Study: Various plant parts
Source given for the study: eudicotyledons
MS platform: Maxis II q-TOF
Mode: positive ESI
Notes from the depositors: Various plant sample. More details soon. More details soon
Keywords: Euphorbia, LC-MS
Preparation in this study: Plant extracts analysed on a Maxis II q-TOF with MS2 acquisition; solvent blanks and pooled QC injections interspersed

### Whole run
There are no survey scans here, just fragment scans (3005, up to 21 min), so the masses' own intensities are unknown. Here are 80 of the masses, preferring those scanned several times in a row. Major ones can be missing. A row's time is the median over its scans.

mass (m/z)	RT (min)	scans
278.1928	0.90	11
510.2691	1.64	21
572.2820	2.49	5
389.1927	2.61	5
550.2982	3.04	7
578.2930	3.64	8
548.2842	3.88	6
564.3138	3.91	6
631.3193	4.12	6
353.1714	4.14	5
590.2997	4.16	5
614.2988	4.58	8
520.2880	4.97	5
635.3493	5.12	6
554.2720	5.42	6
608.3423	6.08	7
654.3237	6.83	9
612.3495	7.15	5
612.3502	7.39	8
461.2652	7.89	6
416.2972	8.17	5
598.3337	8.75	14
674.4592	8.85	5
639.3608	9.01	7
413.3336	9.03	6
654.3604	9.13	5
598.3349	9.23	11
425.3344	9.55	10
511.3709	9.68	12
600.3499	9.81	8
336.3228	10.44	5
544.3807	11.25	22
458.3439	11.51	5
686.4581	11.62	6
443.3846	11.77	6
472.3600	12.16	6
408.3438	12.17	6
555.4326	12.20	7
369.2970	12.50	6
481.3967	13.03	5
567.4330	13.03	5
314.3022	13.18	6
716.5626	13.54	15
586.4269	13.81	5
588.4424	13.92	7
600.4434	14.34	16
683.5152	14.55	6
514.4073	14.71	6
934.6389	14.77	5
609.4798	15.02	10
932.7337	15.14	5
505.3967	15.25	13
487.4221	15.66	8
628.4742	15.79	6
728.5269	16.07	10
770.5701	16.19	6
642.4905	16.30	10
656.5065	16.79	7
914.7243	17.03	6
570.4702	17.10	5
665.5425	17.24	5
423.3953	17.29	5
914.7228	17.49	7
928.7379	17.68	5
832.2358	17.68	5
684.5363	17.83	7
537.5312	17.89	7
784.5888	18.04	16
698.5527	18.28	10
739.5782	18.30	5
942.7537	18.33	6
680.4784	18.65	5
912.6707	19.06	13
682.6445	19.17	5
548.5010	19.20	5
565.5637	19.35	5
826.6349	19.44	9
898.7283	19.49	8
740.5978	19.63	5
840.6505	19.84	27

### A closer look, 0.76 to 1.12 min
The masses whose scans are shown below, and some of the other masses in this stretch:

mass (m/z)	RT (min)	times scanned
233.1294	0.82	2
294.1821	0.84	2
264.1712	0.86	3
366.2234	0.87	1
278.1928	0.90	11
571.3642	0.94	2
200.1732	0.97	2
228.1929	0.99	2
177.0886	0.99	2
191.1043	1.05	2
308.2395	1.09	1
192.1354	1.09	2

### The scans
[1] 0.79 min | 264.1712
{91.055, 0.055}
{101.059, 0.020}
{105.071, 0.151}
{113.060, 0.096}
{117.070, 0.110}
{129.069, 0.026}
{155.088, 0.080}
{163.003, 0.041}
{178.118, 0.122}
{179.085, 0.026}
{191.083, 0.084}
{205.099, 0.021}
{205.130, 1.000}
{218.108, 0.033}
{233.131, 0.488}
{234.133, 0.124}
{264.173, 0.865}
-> Tentative composition C19H22N+. A better scan would help confirm this.

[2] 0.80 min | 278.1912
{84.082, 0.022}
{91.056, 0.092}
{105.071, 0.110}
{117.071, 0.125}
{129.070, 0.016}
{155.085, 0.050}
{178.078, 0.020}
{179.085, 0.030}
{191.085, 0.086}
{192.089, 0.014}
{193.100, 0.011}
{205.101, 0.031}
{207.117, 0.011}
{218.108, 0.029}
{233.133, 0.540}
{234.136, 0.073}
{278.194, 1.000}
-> Mass differences fit C2H7N to 233.133. Ranked ion formulas (unconfirmed): C20H24N+ 0.73. If right, neutral C20H23N, [M+H]+. Assuming C20H24N+: assigned product ions: 233.133 C18H17+, 205.101 C16H13+, 191.085 C15H11+, 179.085 C14H11+, 155.085 C12H11+, 117.071 C9H9+, 105.071 C8H9+, 84.082 C5H10N+. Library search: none.

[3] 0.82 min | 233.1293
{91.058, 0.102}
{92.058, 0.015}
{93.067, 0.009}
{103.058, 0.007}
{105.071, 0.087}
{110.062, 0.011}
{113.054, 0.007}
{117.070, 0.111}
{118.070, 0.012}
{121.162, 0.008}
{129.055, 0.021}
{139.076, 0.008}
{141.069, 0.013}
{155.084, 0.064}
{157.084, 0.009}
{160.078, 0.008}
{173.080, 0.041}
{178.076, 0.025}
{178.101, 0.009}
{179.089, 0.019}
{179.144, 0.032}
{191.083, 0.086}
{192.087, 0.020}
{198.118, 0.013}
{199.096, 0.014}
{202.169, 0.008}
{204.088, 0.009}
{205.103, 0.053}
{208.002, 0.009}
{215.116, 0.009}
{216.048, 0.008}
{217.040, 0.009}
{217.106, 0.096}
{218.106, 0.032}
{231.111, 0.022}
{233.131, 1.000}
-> Possibly a dimer of the ion at 117.070. Mass differences fit C3H6 to 191.083, C6H6 to 155.084. No formula scored well. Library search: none.

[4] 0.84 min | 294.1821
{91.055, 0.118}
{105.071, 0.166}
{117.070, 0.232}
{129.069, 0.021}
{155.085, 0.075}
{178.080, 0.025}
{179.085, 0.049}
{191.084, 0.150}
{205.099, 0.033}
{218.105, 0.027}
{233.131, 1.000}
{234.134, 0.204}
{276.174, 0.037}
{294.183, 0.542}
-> Tentative composition C20H24NO+. Confidence 0.67.
Annotated peaks: m/z 91.055 C7H7+ | m/z 105.071 C8H9+ | m/z 117.070 C9H9+ | m/z 155.085 C12H11+ | m/z 179.085 C14H11+ | m/z 191.084 C15H11+ | m/z 233.131 C18H17+ | m/z 294.183 C20H24NO+ (precursor)

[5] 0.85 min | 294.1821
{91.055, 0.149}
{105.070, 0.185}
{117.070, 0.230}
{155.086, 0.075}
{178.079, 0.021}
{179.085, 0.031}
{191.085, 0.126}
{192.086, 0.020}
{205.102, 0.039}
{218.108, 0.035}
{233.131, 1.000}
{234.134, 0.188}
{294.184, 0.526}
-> Tentative composition C20H24NO+. Confidence 0.67.
Annotated peaks: m/z 91.055 C7H7+ | m/z 105.070 C8H9+ | m/z 117.070 C9H9+ | m/z 155.086 C12H11+ | m/z 191.085 C15H11+ | m/z 233.131 C18H17+ | m/z 294.184 C20H24NO+ (precursor)

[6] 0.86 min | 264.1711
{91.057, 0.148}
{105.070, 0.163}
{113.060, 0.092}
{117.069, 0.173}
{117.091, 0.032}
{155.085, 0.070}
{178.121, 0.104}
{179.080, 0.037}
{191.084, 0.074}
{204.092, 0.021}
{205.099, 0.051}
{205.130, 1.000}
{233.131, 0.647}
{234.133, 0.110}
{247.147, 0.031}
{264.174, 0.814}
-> Tentative composition C19H22N+. A better scan would help confirm this.

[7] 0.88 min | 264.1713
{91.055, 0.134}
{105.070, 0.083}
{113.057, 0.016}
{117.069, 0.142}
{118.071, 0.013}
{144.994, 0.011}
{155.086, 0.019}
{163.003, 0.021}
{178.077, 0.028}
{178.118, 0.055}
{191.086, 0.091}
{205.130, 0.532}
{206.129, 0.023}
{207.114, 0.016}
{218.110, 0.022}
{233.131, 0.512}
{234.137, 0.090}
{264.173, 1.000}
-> Tentative composition C19H22N+. A better scan would help confirm this. Confidence 0.82.
Annotated peaks: m/z 91.055 C7H7+ | m/z 105.070 C8H9+ | m/z 117.069 C9H9+ | m/z 191.086 C15H11+ | m/z 233.131 C18H17+ | m/z 264.173 C19H22N+ (precursor)

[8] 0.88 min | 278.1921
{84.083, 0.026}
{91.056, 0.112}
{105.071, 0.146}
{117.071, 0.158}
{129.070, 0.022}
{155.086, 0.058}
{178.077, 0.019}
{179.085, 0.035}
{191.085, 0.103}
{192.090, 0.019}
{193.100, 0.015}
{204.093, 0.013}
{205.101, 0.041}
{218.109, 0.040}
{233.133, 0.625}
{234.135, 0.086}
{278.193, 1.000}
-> Tentative composition C20H24N+. A better scan would help confirm this. Confidence 0.75.
Annotated peaks: m/z 105.071 C8H9+ | m/z 117.071 C9H9+ | m/z 155.086 C12H11+ | m/z 179.085 C14H11+ | m/z 191.085 C15H11+ | m/z 205.101 C16H13+ | m/z 233.133 C18H17+ | m/z 278.193 C20H24N+ (precursor)

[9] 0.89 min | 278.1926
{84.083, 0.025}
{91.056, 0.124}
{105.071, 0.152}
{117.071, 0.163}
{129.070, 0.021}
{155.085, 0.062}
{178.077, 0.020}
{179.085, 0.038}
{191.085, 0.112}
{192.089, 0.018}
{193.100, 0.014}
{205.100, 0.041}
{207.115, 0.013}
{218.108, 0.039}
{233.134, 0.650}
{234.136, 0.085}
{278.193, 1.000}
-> Tentative composition C20H24N+. A better scan would help confirm this. Confidence 0.73.
Annotated peaks: m/z 105.071 C8H9+ | m/z 117.071 C9H9+ | m/z 155.085 C12H11+ | m/z 179.085 C14H11+ | m/z 191.085 C15H11+ | m/z 205.100 C16H13+ | m/z 233.134 C18H17+ | m/z 278.193 C20H24N+ (precursor)

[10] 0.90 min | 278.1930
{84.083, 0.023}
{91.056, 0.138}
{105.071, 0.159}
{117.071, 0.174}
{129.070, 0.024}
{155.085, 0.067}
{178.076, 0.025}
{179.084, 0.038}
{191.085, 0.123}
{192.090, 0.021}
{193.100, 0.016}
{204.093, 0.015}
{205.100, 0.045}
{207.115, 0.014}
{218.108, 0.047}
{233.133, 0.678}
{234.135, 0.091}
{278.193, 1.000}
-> Tentative composition C20H24N+. A better scan would help confirm this. Confidence 0.70.
Annotated peaks: m/z 105.071 C8H9+ | m/z 117.071 C9H9+ | m/z 155.085 C12H11+ | m/z 179.084 C14H11+ | m/z 191.085 C15H11+ | m/z 205.100 C16H13+ | m/z 233.133 C18H17+ | m/z 278.193 C20H24N+ (precursor)

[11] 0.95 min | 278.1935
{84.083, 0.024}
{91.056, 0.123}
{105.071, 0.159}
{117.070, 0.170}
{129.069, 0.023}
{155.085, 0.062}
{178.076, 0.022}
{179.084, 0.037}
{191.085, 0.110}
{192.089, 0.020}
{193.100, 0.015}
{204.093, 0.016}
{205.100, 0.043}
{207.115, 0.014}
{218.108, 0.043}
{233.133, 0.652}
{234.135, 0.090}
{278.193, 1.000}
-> Tentative composition C20H24N+. A better scan would help confirm this. Confidence 0.58.
Annotated peaks: m/z 105.071 C8H9+ | m/z 117.070 C9H9+ | m/z 155.085 C12H11+ | m/z 179.084 C14H11+ | m/z 191.085 C15H11+ | m/z 205.100 C16H13+ | m/z 233.133 C18H17+ | m/z 278.193 C20H24N+ (precursor)

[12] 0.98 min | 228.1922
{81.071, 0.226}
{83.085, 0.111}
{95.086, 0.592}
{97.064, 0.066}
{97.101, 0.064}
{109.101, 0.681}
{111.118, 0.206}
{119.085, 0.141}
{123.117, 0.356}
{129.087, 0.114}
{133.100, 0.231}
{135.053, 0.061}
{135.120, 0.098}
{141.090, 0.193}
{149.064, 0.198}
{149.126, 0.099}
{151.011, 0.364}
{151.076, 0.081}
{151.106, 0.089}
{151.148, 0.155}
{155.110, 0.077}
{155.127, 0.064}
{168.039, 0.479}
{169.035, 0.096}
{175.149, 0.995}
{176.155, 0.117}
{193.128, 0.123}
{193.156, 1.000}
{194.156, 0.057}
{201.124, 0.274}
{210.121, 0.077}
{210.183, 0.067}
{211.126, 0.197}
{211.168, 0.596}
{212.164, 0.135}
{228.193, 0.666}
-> Mass differences fit H2O + NH3 to 193.156. No formula scored well. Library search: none.

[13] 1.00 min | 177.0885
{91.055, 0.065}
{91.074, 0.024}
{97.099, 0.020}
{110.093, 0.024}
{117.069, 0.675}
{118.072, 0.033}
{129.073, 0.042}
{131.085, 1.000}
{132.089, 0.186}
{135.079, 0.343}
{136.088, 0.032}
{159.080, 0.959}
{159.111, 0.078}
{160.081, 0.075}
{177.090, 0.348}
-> Likely formula C11H12O2 ([M+H]+, ion C11H13O2+). Confidence 0.96.
Annotated peaks: m/z 91.055 C7H7+ | m/z 117.069 C9H9+ | m/z 131.085 C10H11+ | m/z 135.079 C9H11O+ | m/z 159.080 C11H11O+ | m/z 177.090 C11H13O2+ (precursor)

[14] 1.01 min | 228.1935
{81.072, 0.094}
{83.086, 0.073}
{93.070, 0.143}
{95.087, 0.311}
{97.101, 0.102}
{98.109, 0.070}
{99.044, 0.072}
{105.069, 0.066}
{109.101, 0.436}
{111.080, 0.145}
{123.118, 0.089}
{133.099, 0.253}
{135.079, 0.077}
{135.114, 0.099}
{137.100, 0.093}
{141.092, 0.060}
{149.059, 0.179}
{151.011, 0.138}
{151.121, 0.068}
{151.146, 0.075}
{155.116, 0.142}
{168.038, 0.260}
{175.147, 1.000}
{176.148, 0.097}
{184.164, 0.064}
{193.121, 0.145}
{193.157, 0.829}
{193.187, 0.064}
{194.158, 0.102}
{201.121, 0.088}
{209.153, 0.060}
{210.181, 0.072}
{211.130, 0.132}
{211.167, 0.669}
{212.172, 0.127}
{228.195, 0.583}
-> Likely formula C13H22O2 ([M+NH4]+, ion C13H26NO2+). Confidence 0.81.
Annotated peaks: m/z 83.086 C6H11+ | m/z 93.070 C7H9+ | m/z 97.101 C7H13+ | m/z 99.044 C5H7O2+ | m/z 105.069 C8H9+ | m/z 109.101 C8H13+ | m/z 111.080 C7H11O+ | m/z 123.118 C9H15+ | m/z 133.099 C10H13+ | m/z 141.092 C8H13O2+ | m/z 151.146 C11H19+ | m/z 175.147 C13H19+ | m/z 193.157 C13H21O+ | m/z 211.167 C13H23O2+ | m/z 228.195 C13H26NO2+ (precursor)

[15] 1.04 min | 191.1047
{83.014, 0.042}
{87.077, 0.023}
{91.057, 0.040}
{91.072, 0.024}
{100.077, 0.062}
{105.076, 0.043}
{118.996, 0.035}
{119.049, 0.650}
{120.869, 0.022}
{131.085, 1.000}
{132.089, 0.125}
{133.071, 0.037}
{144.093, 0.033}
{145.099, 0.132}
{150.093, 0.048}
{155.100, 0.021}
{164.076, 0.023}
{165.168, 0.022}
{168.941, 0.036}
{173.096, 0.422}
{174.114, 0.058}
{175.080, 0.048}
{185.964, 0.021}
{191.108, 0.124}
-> Mass differences fit CH2O2 to 145.099, C2H4O2 to 131.085. Ranked ion formulas (unconfirmed): C12H15O2+ 0.87. Assuming C12H15O2+: fragments: 173.096 C12H13O+, 145.099 C11H13+, 131.085 C10H11+, 119.049 C8H7O+, 83.014 C4H3O2+. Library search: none.

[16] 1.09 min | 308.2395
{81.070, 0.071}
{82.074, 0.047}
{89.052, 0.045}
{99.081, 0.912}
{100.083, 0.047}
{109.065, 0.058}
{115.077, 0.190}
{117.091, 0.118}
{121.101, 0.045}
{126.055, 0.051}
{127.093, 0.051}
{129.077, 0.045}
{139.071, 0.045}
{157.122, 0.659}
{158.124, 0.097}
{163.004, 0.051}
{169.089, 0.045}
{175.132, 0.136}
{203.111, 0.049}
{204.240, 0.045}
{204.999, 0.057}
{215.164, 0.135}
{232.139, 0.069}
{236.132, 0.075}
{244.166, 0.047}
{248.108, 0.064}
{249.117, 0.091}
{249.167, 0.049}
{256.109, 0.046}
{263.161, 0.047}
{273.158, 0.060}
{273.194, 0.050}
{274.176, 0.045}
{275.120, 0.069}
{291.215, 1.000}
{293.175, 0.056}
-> Tentative composition C15H34NO5+. A better scan would help confirm this. Confidence 0.56.
Annotated peaks: m/z 81.070 C6H9+ | m/z 99.081 C6H11O+ | m/z 109.065 C7H9O+ | m/z 115.077 C6H11O2+ | m/z 117.091 C6H13O2+ | m/z 121.101 C9H13+ | m/z 157.122 C9H17O2+ | m/z 175.132 C9H19O3+ | m/z 215.164 C12H23O3+ | m/z 249.167 C12H25O5+ | m/z 291.215 C15H31O5+

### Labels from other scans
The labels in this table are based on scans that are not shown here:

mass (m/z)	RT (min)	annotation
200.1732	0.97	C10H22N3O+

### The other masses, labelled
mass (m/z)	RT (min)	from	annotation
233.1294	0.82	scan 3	unlabelled
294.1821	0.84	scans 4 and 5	tentatively C20H24NO+
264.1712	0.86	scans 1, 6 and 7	tentatively C19H22N+
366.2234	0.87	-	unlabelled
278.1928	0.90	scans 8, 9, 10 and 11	tentatively C20H24N+
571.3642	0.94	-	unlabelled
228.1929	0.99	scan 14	probably C13H22O2 [M+NH4]+
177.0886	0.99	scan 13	probably C11H12O2 [M+H]+
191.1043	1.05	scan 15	unlabelled
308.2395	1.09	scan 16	tentatively C15H34NO5+
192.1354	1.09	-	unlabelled